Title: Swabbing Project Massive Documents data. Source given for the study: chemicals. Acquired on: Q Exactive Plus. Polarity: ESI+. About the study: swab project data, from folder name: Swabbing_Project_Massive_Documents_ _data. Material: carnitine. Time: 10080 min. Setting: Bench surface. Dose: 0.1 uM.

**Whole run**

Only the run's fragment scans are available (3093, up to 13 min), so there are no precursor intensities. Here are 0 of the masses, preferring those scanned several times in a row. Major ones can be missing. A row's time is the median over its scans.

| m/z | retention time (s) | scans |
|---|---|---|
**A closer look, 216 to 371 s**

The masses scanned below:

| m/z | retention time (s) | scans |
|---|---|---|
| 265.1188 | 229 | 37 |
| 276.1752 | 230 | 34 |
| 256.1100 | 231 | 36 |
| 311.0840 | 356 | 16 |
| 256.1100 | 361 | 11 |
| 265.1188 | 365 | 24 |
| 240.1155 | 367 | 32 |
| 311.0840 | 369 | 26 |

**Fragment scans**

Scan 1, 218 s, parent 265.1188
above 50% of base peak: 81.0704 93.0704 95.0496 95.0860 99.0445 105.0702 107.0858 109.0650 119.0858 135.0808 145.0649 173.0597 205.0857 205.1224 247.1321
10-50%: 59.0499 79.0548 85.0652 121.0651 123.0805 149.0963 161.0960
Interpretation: Ion formula C13H17N2O4+; adduct and structure open. Likely class: Carboxylic acids and derivatives. A better scan would help confirm this.
Peak formulas, by exact mass: 59.0499: C3H7O+ | 79.0548: C6H7+ (C7H10N2O4 lost) | 81.0704: C6H9+ (C7H8N2O4 lost) | 85.0652: C5H9O+ (C8H8N2O3 lost) | 93.0704: C7H9+ (C6H8N2O4 lost) | 95.0496: C6H7O+ (C7H10N2O3 lost) | 95.0860: C7H11+ (C6H6N2O4 lost) | 99.0445: C5H7O2+ (C8H10N2O2 lost) | 105.0702: C8H9+ (C5H8N2O4 lost) | 107.0858: C8H11+ (C5H6N2O4 lost) | 109.0650: C7H9O+ (C6H8N2O3 lost) | 119.0858: C9H11+ (C4H6N2O4 lost) | 121.0651: C8H9O+ (C5H8N2O3 lost) | 135.0808: C9H11O+ (C4H6N2O3 lost) | 145.0649: C10H9O+ (C3H8N2O3 lost) | 149.0963: C10H13O+ (C3H4N2O3 lost) | 161.0960: C11H13O+ (C2H4N2O3 lost) | 173.0597: C11H9O2+ (C2H8N2O2 lost) | 205.0857: C12H13O3+ (CH4N2O lost)

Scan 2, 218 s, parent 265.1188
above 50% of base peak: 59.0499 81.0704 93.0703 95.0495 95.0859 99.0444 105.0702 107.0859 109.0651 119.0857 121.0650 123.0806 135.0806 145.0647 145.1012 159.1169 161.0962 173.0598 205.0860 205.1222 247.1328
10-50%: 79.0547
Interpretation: [M+H]+ of C13H16N2O4, probably Phenylacetylglutamine, NC(=O)CCC(NC(=O)Cc1ccccc1)C(=O)O. Likely class: Carboxylic acids and derivatives. A better scan would help confirm this.
Peak formulas, by exact mass: 59.0499: C3H7O+ | 79.0547: C6H7+ from *c1ccccc1 | 81.0704: C6H9+ (C7H8N2O4 lost) | 93.0703: C7H9+ from *Cc1ccccc1 | 95.0495: C6H7O+ (C7H10N2O3 lost) | 95.0859: C7H11+ (C6H6N2O4 lost) | 99.0444: C5H7O2+ (C8H10N2O2 lost) | 105.0702: C8H9+ (C5H8N2O4 lost) | 107.0859: C8H11+ (C5H6N2O4 lost) | 109.0651: C7H9O+ (C6H8N2O3 lost) | 119.0857: C9H11+ (C4H6N2O4 lost) | 121.0650: C8H9O+ from *C(=O)Cc1ccccc1 | 135.0806: C9H11O+ (C4H6N2O3 lost) | 145.0647: C10H9O+ (C3H8N2O3 lost) | 145.1012: C11H13+ (C2H4N2O4 lost) | 159.1169: C12H15+ (CH2N2O4 lost) | 161.0962: C11H13O+ (C2H4N2O3 lost) | 173.0598: C11H9O2+ (C2H8N2O2 lost) | 205.0860: C12H13O3+ (CH4N2O lost)
Structure candidates for C13H16N2O4 [M+H]+, most likely first: Phenylacetylglutamine, NC(=O)CCC(NC(=O)Cc1ccccc1)C(=O)O (75%) | something else (25%)

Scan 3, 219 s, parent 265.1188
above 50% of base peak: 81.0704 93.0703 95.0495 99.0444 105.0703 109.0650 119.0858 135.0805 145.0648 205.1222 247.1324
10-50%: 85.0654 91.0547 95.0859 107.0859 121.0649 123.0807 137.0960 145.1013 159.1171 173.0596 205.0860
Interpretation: Ion formula C13H17N2O4+; adduct and structure open. Likely class: Carboxylic acids and derivatives. A better scan would help confirm this.
Peak formulas, by exact mass: 81.0704: C6H9+ (C7H8N2O4 lost) | 85.0654: C5H9O+ (C8H8N2O3 lost) | 91.0547: C7H7+ (C6H10N2O4 lost) | 93.0703: C7H9+ (C6H8N2O4 lost) | 95.0495: C6H7O+ (C7H10N2O3 lost) | 95.0859: C7H11+ (C6H6N2O4 lost) | 99.0444: C5H7O2+ (C8H10N2O2 lost) | 105.0703: C8H9+ (C5H8N2O4 lost) | 107.0859: C8H11+ (C5H6N2O4 lost) | 109.0650: C7H9O+ (C6H8N2O3 lost) | 119.0858: C9H11+ (C4H6N2O4 lost) | 121.0649: C8H9O+ (C5H8N2O3 lost) | 135.0805: C9H11O+ (C4H6N2O3 lost) | 137.0960: C9H13O+ (C4H4N2O3 lost) | 145.0648: C10H9O+ (C3H8N2O3 lost) | 145.1013: C11H13+ (C2H4N2O4 lost) | 159.1171: C12H15+ (CH2N2O4 lost) | 173.0596: C11H9O2+ (C2H8N2O2 lost) | 205.0860: C12H13O3+ (CH4N2O lost)

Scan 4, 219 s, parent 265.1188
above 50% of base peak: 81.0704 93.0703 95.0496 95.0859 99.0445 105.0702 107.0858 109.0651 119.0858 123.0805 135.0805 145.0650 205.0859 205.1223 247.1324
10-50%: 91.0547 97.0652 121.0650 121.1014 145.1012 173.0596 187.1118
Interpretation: Ion formula C13H17N2O4+; adduct and structure open. Likely class: Carboxylic acids and derivatives. A better scan would help confirm this.
Peak formulas, by exact mass: 81.0704: C6H9+ (C7H8N2O4 lost) | 91.0547: C7H7+ (C6H10N2O4 lost) | 93.0703: C7H9+ (C6H8N2O4 lost) | 95.0496: C6H7O+ (C7H10N2O3 lost) | 95.0859: C7H11+ (C6H6N2O4 lost) | 97.0652: C6H9O+ (C7H8N2O3 lost) | 99.0445: C5H7O2+ (C8H10N2O2 lost) | 105.0702: C8H9+ (C5H8N2O4 lost) | 107.0858: C8H11+ (C5H6N2O4 lost) | 109.0651: C7H9O+ (C6H8N2O3 lost) | 119.0858: C9H11+ (C4H6N2O4 lost) | 121.0650: C8H9O+ (C5H8N2O3 lost) | 135.0805: C9H11O+ (C4H6N2O3 lost) | 145.0650: C10H9O+ (C3H8N2O3 lost) | 145.1012: C11H13+ (C2H4N2O4 lost) | 173.0596: C11H9O2+ (C2H8N2O2 lost) | 205.0859: C12H13O3+ (CH4N2O lost)

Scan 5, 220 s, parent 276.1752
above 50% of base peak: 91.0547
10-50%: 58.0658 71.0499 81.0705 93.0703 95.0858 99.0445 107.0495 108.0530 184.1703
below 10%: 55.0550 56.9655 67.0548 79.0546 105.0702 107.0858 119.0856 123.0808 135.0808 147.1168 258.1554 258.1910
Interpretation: Small ions: 119.0856 C9H11+, 105.0702 C8H9+, 95.0858 C7H11+, 93.0703 C7H9+, 91.0547 C7H7+, 81.0705 C6H9+, 79.0546 C6H7+, 71.0499 C4H7O+, 67.0548 C5H7+, 58.0658 C3H8N+, 55.0550 C4H7+. Possible markers: 91.0547 (benzyl or tropylium). Ranked ion formulas (unconfirmed): C20H22N+ 0.45. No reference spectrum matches.

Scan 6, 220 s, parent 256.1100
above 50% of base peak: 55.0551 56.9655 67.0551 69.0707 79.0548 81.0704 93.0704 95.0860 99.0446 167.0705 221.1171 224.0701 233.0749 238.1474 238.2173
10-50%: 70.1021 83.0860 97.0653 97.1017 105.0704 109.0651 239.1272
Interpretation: Tentative composition C13H19ClNO2+. The call may need more than this one scan.
Peak formulas, by exact mass: 55.0551: C4H7+ | 67.0551: C5H7+ (C8H12ClNO2 lost) | 69.0707: C5H9+ (C8H10ClNO2 lost) | 79.0548: C6H7+ (C7H12ClNO2 lost) | 81.0704: C6H9+ (C7H10ClNO2 lost) | 83.0860: C6H11+ (C7H8ClNO2 lost) | 93.0704: C7H9+ (C6H10ClNO2 lost) | 95.0860: C7H11+ (C6H8ClNO2 lost) | 97.0653: C6H9O+ (C7H10ClNO lost) | 97.1017: C7H13+ (C6H6ClNO2 lost) | 99.0446: C5H7O2+ (C8H12ClN lost) | 105.0704: C8H9+ (C5H10ClNO2 lost) | 109.0651: C7H9O+ (C6H10ClNO lost)
Structure candidates for C13H18ClNO2 [M+H]+, most likely first: Radafaxine, CC1NC(C)(C)COC1(O)c1cccc(Cl)c1 (23%) | hydroxybupropion, CC(NC(C)(C)CO)C(=O)c1cccc(Cl)c1 (4%) | 2-(4-chlorophenyl)-3,5,5-trimethylmorpholin-2-ol, CC1NC(C)(C)COC1(O)c1ccc(Cl)cc1 (4%) | something else (69%)

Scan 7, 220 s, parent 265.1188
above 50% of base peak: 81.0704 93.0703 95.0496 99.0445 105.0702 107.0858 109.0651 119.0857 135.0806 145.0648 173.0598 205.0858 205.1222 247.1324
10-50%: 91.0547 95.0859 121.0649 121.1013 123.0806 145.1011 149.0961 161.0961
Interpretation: Ion formula C13H17N2O4+; adduct and structure open. Likely class: Carboxylic acids and derivatives. A better scan would help confirm this.
Peak formulas, by exact mass: 81.0704: C6H9+ (C7H8N2O4 lost) | 91.0547: C7H7+ (C6H10N2O4 lost) | 93.0703: C7H9+ (C6H8N2O4 lost) | 95.0496: C6H7O+ (C7H10N2O3 lost) | 95.0859: C7H11+ (C6H6N2O4 lost) | 99.0445: C5H7O2+ (C8H10N2O2 lost) | 105.0702: C8H9+ (C5H8N2O4 lost) | 107.0858: C8H11+ (C5H6N2O4 lost) | 109.0651: C7H9O+ (C6H8N2O3 lost) | 119.0857: C9H11+ (C4H6N2O4 lost) | 121.0649: C8H9O+ (C5H8N2O3 lost) | 135.0806: C9H11O+ (C4H6N2O3 lost) | 145.0648: C10H9O+ (C3H8N2O3 lost) | 145.1011: C11H13+ (C2H4N2O4 lost) | 149.0961: C10H13O+ (C3H4N2O3 lost) | 161.0961: C11H13O+ (C2H4N2O3 lost) | 173.0598: C11H9O2+ (C2H8N2O2 lost) | 205.0858: C12H13O3+ (CH4N2O lost)

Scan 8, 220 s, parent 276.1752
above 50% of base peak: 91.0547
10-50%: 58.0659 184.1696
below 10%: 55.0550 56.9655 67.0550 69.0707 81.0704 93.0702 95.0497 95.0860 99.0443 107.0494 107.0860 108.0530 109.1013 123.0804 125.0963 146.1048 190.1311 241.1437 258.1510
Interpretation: Ranked ion formulas (unconfirmed): C20H22N+ 0.78. Top candidate: [M+H]+ of C20H21N. Assuming C20H22N+: assigned product ions: 107.0860 C8H11+, 95.0860 C7H11+, 93.0702 C7H9+, 91.0547 C7H7+, 81.0704 C6H9+, 58.0659 C3H8N+, 55.0550 C4H7+. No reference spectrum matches.

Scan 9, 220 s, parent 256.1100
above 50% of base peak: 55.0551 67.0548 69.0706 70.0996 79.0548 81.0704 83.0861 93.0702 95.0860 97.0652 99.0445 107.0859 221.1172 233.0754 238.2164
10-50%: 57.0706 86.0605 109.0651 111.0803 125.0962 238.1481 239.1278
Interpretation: Small ions: 107.0859 C8H11+, 95.0860 C7H11+, 93.0702 C7H9+, 86.0605 C4H8NO+, 83.0861 C6H11+, 81.0704 C6H9+, 79.0548 C6H7+, 69.0706 C5H9+, 67.0548 C5H7+, 57.0706 C4H9+, 55.0551 C4H7+. Formula: undetermined. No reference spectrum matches.

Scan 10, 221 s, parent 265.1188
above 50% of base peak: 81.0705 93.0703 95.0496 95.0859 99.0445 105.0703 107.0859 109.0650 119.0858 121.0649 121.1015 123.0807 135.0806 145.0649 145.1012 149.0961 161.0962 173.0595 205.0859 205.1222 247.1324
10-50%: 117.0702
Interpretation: Tentative composition C13H17N2O4+.
Peak formulas, by exact mass: 81.0705: C6H9+ (C7H8N2O4 lost) | 93.0703: C7H9+ (C6H8N2O4 lost) | 95.0496: C6H7O+ (C7H10N2O3 lost) | 95.0859: C7H11+ (C6H6N2O4 lost) | 99.0445: C5H7O2+ (C8H10N2O2 lost) | 105.0703: C8H9+ (C5H8N2O4 lost) | 107.0859: C8H11+ (C5H6N2O4 lost) | 109.0650: C7H9O+ (C6H8N2O3 lost) | 117.0702: C9H9+ (C4H8N2O4 lost) | 119.0858: C9H11+ (C4H6N2O4 lost) | 121.0649: C8H9O+ (C5H8N2O3 lost) | 135.0806: C9H11O+ (C4H6N2O3 lost) | 145.0649: C10H9O+ (C3H8N2O3 lost) | 145.1012: C11H13+ (C2H4N2O4 lost) | 149.0961: C10H13O+ (C3H4N2O3 lost) | 161.0962: C11H13O+ (C2H4N2O3 lost) | 173.0595: C11H9O2+ (C2H8N2O2 lost) | 205.0859: C12H13O3+ (CH4N2O lost)

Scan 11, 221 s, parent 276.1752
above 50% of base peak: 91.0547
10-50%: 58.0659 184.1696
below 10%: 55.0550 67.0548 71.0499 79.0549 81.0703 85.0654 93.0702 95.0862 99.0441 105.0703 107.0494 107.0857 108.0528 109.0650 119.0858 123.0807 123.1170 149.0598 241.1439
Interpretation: Ranked ion formulas (unconfirmed): C20H22N+ 0.78. Top candidate: [M+H]+ of C20H21N. Assuming C20H22N+: fragment formulas: 91.0547 C7H7+, 81.0703 C6H9+, 58.0659 C3H8N+. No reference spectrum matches.

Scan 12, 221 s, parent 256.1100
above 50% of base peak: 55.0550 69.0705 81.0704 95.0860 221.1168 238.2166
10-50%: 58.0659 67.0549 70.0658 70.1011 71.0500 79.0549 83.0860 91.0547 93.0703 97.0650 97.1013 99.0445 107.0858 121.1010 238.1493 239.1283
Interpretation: Small ions: 107.0858 C8H11+, 97.1013 C7H13+, 95.0860 C7H11+, 93.0703 C7H9+, 91.0547 C7H7+, 83.0860 C6H11+, 81.0704 C6H9+, 79.0549 C6H7+, 71.0500 C4H7O+, 70.0658 C4H8N+, 69.0705 C5H9+, 67.0549 C5H7+, 58.0659 C3H8N+, 55.0550 C4H7+. Possible markers: 91.0547 (benzyl or tropylium), 70.0658 (proline immonium). Formula: undetermined. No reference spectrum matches.

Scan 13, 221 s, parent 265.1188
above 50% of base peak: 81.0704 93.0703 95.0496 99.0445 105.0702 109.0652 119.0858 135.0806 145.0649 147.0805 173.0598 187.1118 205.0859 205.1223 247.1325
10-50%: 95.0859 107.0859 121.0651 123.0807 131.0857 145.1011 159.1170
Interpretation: Ion formula C13H17N2O4+; adduct and structure open. Likely class: Carboxylic acids and derivatives. A better scan would help confirm this.
Peak formulas, by exact mass: 81.0704: C6H9+ (C7H8N2O4 lost) | 93.0703: C7H9+ (C6H8N2O4 lost) | 95.0496: C6H7O+ (C7H10N2O3 lost) | 95.0859: C7H11+ (C6H6N2O4 lost) | 99.0445: C5H7O2+ (C8H10N2O2 lost) | 105.0702: C8H9+ (C5H8N2O4 lost) | 107.0859: C8H11+ (C5H6N2O4 lost) | 109.0652: C7H9O+ (C6H8N2O3 lost) | 119.0858: C9H11+ (C4H6N2O4 lost) | 121.0651: C8H9O+ (C5H8N2O3 lost) | 131.0857: C10H11+ (C3H6N2O4 lost) | 135.0806: C9H11O+ (C4H6N2O3 lost) | 145.0649: C10H9O+ (C3H8N2O3 lost) | 145.1011: C11H13+ (C2H4N2O4 lost) | 147.0805: C10H11O+ (C3H6N2O3 lost) | 159.1170: C12H15+ (CH2N2O4 lost) | 173.0598: C11H9O2+ (C2H8N2O2 lost) | 205.0859: C12H13O3+ (CH4N2O lost)

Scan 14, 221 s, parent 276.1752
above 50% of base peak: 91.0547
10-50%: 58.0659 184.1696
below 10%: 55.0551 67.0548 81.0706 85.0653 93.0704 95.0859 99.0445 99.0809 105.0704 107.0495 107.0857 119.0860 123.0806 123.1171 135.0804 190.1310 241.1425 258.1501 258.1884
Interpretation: Tentative composition C20H22N+. The call may need more than this one scan.
Peak formulas, by exact mass: 58.0659: C3H8N+ | 81.0706: C6H9+ (C14H13N lost) | 91.0547: C7H7+ (C13H15N lost) | 93.0704: C7H9+ (C13H13N lost) | 95.0859: C7H11+ (C13H11N lost) | 105.0704: C8H9+ (C12H13N lost) | 119.0860: C9H11+ (C11H11N lost) | 123.1171: C9H15+ (C11H7N lost)

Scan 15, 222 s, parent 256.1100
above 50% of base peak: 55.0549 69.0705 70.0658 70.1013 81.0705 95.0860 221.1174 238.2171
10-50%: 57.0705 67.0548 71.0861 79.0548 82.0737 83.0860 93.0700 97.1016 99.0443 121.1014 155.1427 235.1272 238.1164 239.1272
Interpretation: Small ions: 97.1016 C7H13+, 95.0860 C7H11+, 93.0700 C7H9+, 83.0860 C6H11+, 81.0705 C6H9+, 79.0548 C6H7+, 71.0861 C5H11+, 70.0658 C4H8N+, 69.0705 C5H9+, 67.0548 C5H7+, 57.0705 C4H9+, 55.0549 C4H7+. Possible markers: 70.0658 (proline immonium). Formula: undetermined. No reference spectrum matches.

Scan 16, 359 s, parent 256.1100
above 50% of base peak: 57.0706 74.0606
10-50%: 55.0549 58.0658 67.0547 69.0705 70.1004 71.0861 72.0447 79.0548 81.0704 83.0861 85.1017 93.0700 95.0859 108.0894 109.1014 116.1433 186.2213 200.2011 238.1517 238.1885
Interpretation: C13H19ClNO2+; most likely C13H18ClNO2 as [M+H]+. No structure assigned. A better scan would help confirm this.
Peak formulas, by exact mass: 55.0549: C4H7+ | 57.0706: C4H9+ (C9H10ClNO2 lost) | 58.0658: C3H8N+ (C10H11ClO2 lost) | 67.0547: C5H7+ (C8H12ClNO2 lost) | 69.0705: C5H9+ (C8H10ClNO2 lost) | 71.0861: C5H11+ (C8H8ClNO2 lost) | 72.0447: C3H6NO+ (C10H13ClO lost) | 74.0606: C3H8NO+ (C10H11ClO lost) | 79.0548: C6H7+ (C7H12ClNO2 lost) | 81.0704: C6H9+ (C7H10ClNO2 lost) | 83.0861: C6H11+ (C7H8ClNO2 lost) | 85.1017: C6H13+ (C7H6ClNO2 lost) | 93.0700: C7H9+ (C6H10ClNO2 lost) | 95.0859: C7H11+ (C6H8ClNO2 lost) | 109.1014: C8H13+ (C5H6ClNO2 lost)

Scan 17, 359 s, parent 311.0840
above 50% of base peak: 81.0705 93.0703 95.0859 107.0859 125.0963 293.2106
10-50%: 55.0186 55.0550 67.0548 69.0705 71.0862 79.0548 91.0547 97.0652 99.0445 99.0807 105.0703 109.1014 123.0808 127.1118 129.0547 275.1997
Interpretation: Small ions: 109.1014 C8H13+, 107.0859 C8H11+, 105.0703 C8H9+, 95.0859 C7H11+, 93.0703 C7H9+, 91.0547 C7H7+, 81.0705 C6H9+, 79.0548 C6H7+, 71.0862 C5H11+, 69.0705 C5H9+, 67.0548 C5H7+, 55.0550 C4H7+, 55.0186 C3H3O+. Possible markers: 91.0547 (benzyl or tropylium). Formula: undetermined. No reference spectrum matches.

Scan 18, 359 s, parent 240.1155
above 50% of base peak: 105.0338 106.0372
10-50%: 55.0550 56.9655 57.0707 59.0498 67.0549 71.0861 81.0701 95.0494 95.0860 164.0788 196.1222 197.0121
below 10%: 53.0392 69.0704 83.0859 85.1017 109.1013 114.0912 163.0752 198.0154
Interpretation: Tentative composition C13H19ClNO+. The call may need more than this one scan.
Peak formulas, by exact mass: 53.0392: C4H5+ (C9H14ClNO lost) | 55.0550: C4H7+ (C9H12ClNO lost) | 57.0707: C4H9+ (C9H10ClNO lost) | 59.0498: C3H7O+ (C10H12ClN lost) | 67.0549: C5H7+ (C8H12ClNO lost) | 69.0704: C5H9+ (C8H10ClNO lost) | 71.0861: C5H11+ (C8H8ClNO lost) | 81.0701: C6H9+ (C7H10ClNO lost) | 83.0859: C6H11+ (C7H8ClNO lost) | 85.1017: C6H13+ (C7H6ClNO lost) | 95.0494: C6H7O+ (C7H12ClN lost) | 95.0860: C7H11+ (C6H8ClNO lost) | 105.0338: C7H5O+ (C6H14ClN lost) | 109.1013: C8H13+ (C5H6ClNO lost) | 114.0912: C6H12NO+ (C7H7Cl lost)

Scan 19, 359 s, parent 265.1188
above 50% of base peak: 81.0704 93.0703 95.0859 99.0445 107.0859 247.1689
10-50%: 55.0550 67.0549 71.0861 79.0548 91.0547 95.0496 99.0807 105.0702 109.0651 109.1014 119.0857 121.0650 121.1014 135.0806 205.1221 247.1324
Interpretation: Tentative composition C13H17N2O4+. A better scan would help confirm this.
Peak formulas, by exact mass: 55.0550: C4H7+ | 67.0549: C5H7+ (C8H10N2O4 lost) | 71.0861: C5H11+ (C8H6N2O4 lost) | 79.0548: C6H7+ (C7H10N2O4 lost) | 81.0704: C6H9+ (C7H8N2O4 lost) | 91.0547: C7H7+ (C6H10N2O4 lost) | 93.0703: C7H9+ (C6H8N2O4 lost) | 95.0496: C6H7O+ (C7H10N2O3 lost) | 95.0859: C7H11+ (C6H6N2O4 lost) | 99.0445: C5H7O2+ (C8H10N2O2 lost) | 99.0807: C6H11O+ (C7H6N2O3 lost) | 105.0702: C8H9+ (C5H8N2O4 lost) | 107.0859: C8H11+ (C5H6N2O4 lost) | 109.0651: C7H9O+ (C6H8N2O3 lost) | 109.1014: C8H13+ (C5H4N2O4 lost) | 119.0857: C9H11+ (C4H6N2O4 lost) | 121.0650: C8H9O+ (C5H8N2O3 lost) | 135.0806: C9H11O+ (C4H6N2O3 lost)
Structure candidates for C13H16N2O4 [M+H]+, most likely first: Phenylacetylglutamine, NC(=O)CCC(NC(=O)Cc1ccccc1)C(=O)O (18%) | something else (82%)

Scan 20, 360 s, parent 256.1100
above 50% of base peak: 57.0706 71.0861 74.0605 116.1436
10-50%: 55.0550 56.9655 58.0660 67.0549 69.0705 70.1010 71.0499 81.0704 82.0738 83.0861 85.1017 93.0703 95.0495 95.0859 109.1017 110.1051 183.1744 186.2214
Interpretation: Tentative composition C13H19ClNO2+. A better scan would help confirm this.
Peak formulas, by exact mass: 55.0550: C4H7+ | 57.0706: C4H9+ (C9H10ClNO2 lost) | 58.0660: C3H8N+ (C10H11ClO2 lost) | 67.0549: C5H7+ (C8H12ClNO2 lost) | 69.0705: C5H9+ (C8H10ClNO2 lost) | 71.0499: C4H7O+ (C9H12ClNO lost) | 71.0861: C5H11+ (C8H8ClNO2 lost) | 74.0605: C3H8NO+ (C10H11ClO lost) | 81.0704: C6H9+ (C7H10ClNO2 lost) | 83.0861: C6H11+ (C7H8ClNO2 lost) | 85.1017: C6H13+ (C7H6ClNO2 lost) | 93.0703: C7H9+ (C6H10ClNO2 lost) | 95.0495: C6H7O+ (C7H12ClNO lost) | 95.0859: C7H11+ (C6H8ClNO2 lost) | 109.1017: C8H13+ (C5H6ClNO2 lost)

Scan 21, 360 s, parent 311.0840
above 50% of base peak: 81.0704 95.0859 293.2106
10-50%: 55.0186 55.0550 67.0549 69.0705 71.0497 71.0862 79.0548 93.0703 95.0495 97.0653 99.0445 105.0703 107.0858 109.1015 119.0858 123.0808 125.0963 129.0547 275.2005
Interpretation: Small ions: 119.0858 C9H11+, 109.1015 C8H13+, 107.0858 C8H11+, 105.0703 C8H9+, 95.0859 C7H11+, 93.0703 C7H9+, 81.0704 C6H9+, 79.0548 C6H7+, 71.0862 C5H11+, 71.0497 C4H7O+, 69.0705 C5H9+, 67.0549 C5H7+, 55.0550 C4H7+, 55.0186 C3H3O+. Formula: undetermined. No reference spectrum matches.

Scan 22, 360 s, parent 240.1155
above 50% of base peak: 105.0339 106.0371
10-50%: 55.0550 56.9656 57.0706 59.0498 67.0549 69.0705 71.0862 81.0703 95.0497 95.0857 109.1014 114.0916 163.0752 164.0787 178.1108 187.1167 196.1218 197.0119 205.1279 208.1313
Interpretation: Small ions: 109.1014 C8H13+, 95.0857 C7H11+, 81.0703 C6H9+, 71.0862 C5H11+, 69.0705 C5H9+, 67.0549 C5H7+, 59.0498 C3H7O+, 57.0706 C4H9+, 55.0550 C4H7+. Formula: undetermined. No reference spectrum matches.

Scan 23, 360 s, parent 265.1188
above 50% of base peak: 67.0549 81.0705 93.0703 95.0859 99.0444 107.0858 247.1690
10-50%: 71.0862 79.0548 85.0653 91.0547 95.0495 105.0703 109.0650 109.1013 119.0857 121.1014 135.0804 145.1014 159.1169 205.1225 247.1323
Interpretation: Tentative composition C13H17N2O4+. A better scan would help confirm this.
Peak formulas, by exact mass: 67.0549: C5H7+ (C8H10N2O4 lost) | 71.0862: C5H11+ (C8H6N2O4 lost) | 79.0548: C6H7+ (C7H10N2O4 lost) | 81.0705: C6H9+ (C7H8N2O4 lost) | 85.0653: C5H9O+ (C8H8N2O3 lost) | 91.0547: C7H7+ (C6H10N2O4 lost) | 93.0703: C7H9+ (C6H8N2O4 lost) | 95.0495: C6H7O+ (C7H10N2O3 lost) | 95.0859: C7H11+ (C6H6N2O4 lost) | 99.0444: C5H7O2+ (C8H10N2O2 lost) | 105.0703: C8H9+ (C5H8N2O4 lost) | 107.0858: C8H11+ (C5H6N2O4 lost) | 109.0650: C7H9O+ (C6H8N2O3 lost) | 109.1013: C8H13+ (C5H4N2O4 lost) | 119.0857: C9H11+ (C4H6N2O4 lost) | 135.0804: C9H11O+ (C4H6N2O3 lost) | 145.1014: C11H13+ (C2H4N2O4 lost) | 159.1169: C12H15+ (CH2N2O4 lost)
Structure candidates for C13H16N2O4 [M+H]+, most likely first: Phenylacetylglutamine, NC(=O)CCC(NC(=O)Cc1ccccc1)C(=O)O (18%) | something else (82%)

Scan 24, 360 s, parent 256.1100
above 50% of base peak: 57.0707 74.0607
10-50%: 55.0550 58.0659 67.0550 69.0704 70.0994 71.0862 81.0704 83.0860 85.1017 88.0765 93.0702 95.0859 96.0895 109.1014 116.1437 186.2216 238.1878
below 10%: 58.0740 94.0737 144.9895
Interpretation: C13H19ClNO2+; most likely C13H18ClNO2 as [M+H]+. No structure assigned. A better scan would help confirm this.
Peak formulas, by exact mass: 55.0550: C4H7+ | 57.0707: C4H9+ (C9H10ClNO2 lost) | 58.0659: C3H8N+ (C10H11ClO2 lost) | 67.0550: C5H7+ (C8H12ClNO2 lost) | 69.0704: C5H9+ (C8H10ClNO2 lost) | 71.0862: C5H11+ (C8H8ClNO2 lost) | 74.0607: C3H8NO+ (C10H11ClO lost) | 81.0704: C6H9+ (C7H10ClNO2 lost) | 83.0860: C6H11+ (C7H8ClNO2 lost) | 85.1017: C6H13+ (C7H6ClNO2 lost) | 88.0765: C4H10NO+ (C9H9ClO lost) | 93.0702: C7H9+ (C6H10ClNO2 lost) | 95.0859: C7H11+ (C6H8ClNO2 lost) | 109.1014: C8H13+ (C5H6ClNO2 lost)

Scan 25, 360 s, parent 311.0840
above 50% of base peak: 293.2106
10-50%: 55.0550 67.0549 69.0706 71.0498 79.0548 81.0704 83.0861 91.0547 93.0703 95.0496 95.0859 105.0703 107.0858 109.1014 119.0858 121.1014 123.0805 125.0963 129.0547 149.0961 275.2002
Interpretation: Small ions: 119.0858 C9H11+, 109.1014 C8H13+, 107.0858 C8H11+, 105.0703 C8H9+, 95.0859 C7H11+, 93.0703 C7H9+, 91.0547 C7H7+, 83.0861 C6H11+, 81.0704 C6H9+, 79.0548 C6H7+, 71.0498 C4H7O+, 69.0706 C5H9+, 67.0549 C5H7+, 55.0550 C4H7+. Possible markers: 91.0547 (benzyl or tropylium). Formula: undetermined. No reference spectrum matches.

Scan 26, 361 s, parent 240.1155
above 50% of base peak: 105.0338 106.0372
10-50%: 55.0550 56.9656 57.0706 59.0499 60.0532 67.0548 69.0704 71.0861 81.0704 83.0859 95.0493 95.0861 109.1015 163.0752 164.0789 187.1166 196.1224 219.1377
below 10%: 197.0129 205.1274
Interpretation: Small ions: 109.1015 C8H13+, 95.0861 C7H11+, 83.0859 C6H11+, 81.0704 C6H9+, 71.0861 C5H11+, 69.0704 C5H9+, 67.0548 C5H7+, 59.0499 C3H7O+, 57.0706 C4H9+, 55.0550 C4H7+. Formula: undetermined. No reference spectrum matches.

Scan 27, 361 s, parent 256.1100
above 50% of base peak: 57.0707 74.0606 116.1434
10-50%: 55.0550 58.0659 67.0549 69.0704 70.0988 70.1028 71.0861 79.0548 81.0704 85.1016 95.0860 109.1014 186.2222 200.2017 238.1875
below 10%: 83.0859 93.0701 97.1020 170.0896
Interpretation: C13H19ClNO2+; most likely C13H18ClNO2 as [M+H]+. No structure assigned. A better scan would help confirm this.
Peak formulas, by exact mass: 55.0550: C4H7+ | 57.0707: C4H9+ (C9H10ClNO2 lost) | 58.0659: C3H8N+ (C10H11ClO2 lost) | 67.0549: C5H7+ (C8H12ClNO2 lost) | 69.0704: C5H9+ (C8H10ClNO2 lost) | 71.0861: C5H11+ (C8H8ClNO2 lost) | 74.0606: C3H8NO+ (C10H11ClO lost) | 79.0548: C6H7+ (C7H12ClNO2 lost) | 81.0704: C6H9+ (C7H10ClNO2 lost) | 83.0859: C6H11+ (C7H8ClNO2 lost) | 85.1016: C6H13+ (C7H6ClNO2 lost) | 93.0701: C7H9+ (C6H10ClNO2 lost) | 95.0860: C7H11+ (C6H8ClNO2 lost) | 97.1020: C7H13+ (C6H6ClNO2 lost) | 109.1014: C8H13+ (C5H6ClNO2 lost)

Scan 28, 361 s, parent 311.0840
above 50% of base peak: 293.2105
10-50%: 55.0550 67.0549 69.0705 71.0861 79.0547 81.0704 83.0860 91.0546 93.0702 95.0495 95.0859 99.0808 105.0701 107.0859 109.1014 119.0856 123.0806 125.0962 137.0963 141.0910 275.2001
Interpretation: Small ions: 119.0856 C9H11+, 109.1014 C8H13+, 107.0859 C8H11+, 105.0701 C8H9+, 95.0859 C7H11+, 93.0702 C7H9+, 91.0546 C7H7+, 83.0860 C6H11+, 81.0704 C6H9+, 79.0547 C6H7+, 71.0861 C5H11+, 69.0705 C5H9+, 67.0549 C5H7+, 55.0550 C4H7+. Possible markers: 91.0546 (benzyl or tropylium). Formula: undetermined. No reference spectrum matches.

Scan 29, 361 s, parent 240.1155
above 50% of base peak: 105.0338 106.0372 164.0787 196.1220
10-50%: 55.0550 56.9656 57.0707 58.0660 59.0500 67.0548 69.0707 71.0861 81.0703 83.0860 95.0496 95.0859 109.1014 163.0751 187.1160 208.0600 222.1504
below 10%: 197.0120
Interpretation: Small ions: 109.1014 C8H13+, 95.0859 C7H11+, 83.0860 C6H11+, 81.0703 C6H9+, 71.0861 C5H11+, 69.0707 C5H9+, 67.0548 C5H7+, 59.0500 C3H7O+, 58.0660 C3H8N+, 57.0707 C4H9+, 55.0550 C4H7+. Formula: undetermined. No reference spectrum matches.

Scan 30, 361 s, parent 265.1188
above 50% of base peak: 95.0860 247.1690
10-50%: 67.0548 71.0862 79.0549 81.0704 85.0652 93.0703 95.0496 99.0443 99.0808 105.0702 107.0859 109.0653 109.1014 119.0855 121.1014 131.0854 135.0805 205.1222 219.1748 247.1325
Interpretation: Tentative composition C13H17N2O4+. A better scan would help confirm this.
Peak formulas, by exact mass: 67.0548: C5H7+ (C8H10N2O4 lost) | 71.0862: C5H11+ (C8H6N2O4 lost) | 79.0549: C6H7+ (C7H10N2O4 lost) | 81.0704: C6H9+ (C7H8N2O4 lost) | 85.0652: C5H9O+ (C8H8N2O3 lost) | 93.0703: C7H9+ (C6H8N2O4 lost) | 95.0496: C6H7O+ (C7H10N2O3 lost) | 95.0860: C7H11+ (C6H6N2O4 lost) | 99.0443: C5H7O2+ (C8H10N2O2 lost) | 99.0808: C6H11O+ (C7H6N2O3 lost) | 105.0702: C8H9+ (C5H8N2O4 lost) | 107.0859: C8H11+ (C5H6N2O4 lost) | 109.0653: C7H9O+ (C6H8N2O3 lost) | 109.1014: C8H13+ (C5H4N2O4 lost) | 119.0855: C9H11+ (C4H6N2O4 lost) | 131.0854: C10H11+ (C3H6N2O4 lost) | 135.0805: C9H11O+ (C4H6N2O3 lost)
Structure candidates for C13H16N2O4 [M+H]+, most likely first: Phenylacetylglutamine, NC(=O)CCC(NC(=O)Cc1ccccc1)C(=O)O (18%) | something else (82%)

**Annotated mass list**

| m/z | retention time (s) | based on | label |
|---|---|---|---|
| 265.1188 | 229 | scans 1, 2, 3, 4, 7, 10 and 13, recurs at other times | likely Phenylacetylglutamine, C13H16N2O4 [M+H]+ (perhaps background, or a peak's tail) |
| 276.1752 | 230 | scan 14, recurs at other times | tentatively C20H22N+ (perhaps background, or a peak's tail) |
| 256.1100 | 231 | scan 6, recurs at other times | tentatively C13H19ClNO2+ (perhaps background, or a peak's tail) |
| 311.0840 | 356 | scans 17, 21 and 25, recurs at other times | no label (perhaps background, or a peak's tail) |
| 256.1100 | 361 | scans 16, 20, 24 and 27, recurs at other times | probably C13H18ClNO2 [M+H]+ (perhaps background, or a peak's tail) |
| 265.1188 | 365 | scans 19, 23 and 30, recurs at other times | tentatively C13H17N2O4+ (perhaps background, or a peak's tail) |
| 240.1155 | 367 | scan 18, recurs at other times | tentatively C13H19ClNO+ (perhaps background, or a peak's tail) |
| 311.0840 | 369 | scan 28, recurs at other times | no label (perhaps background, or a peak's tail) |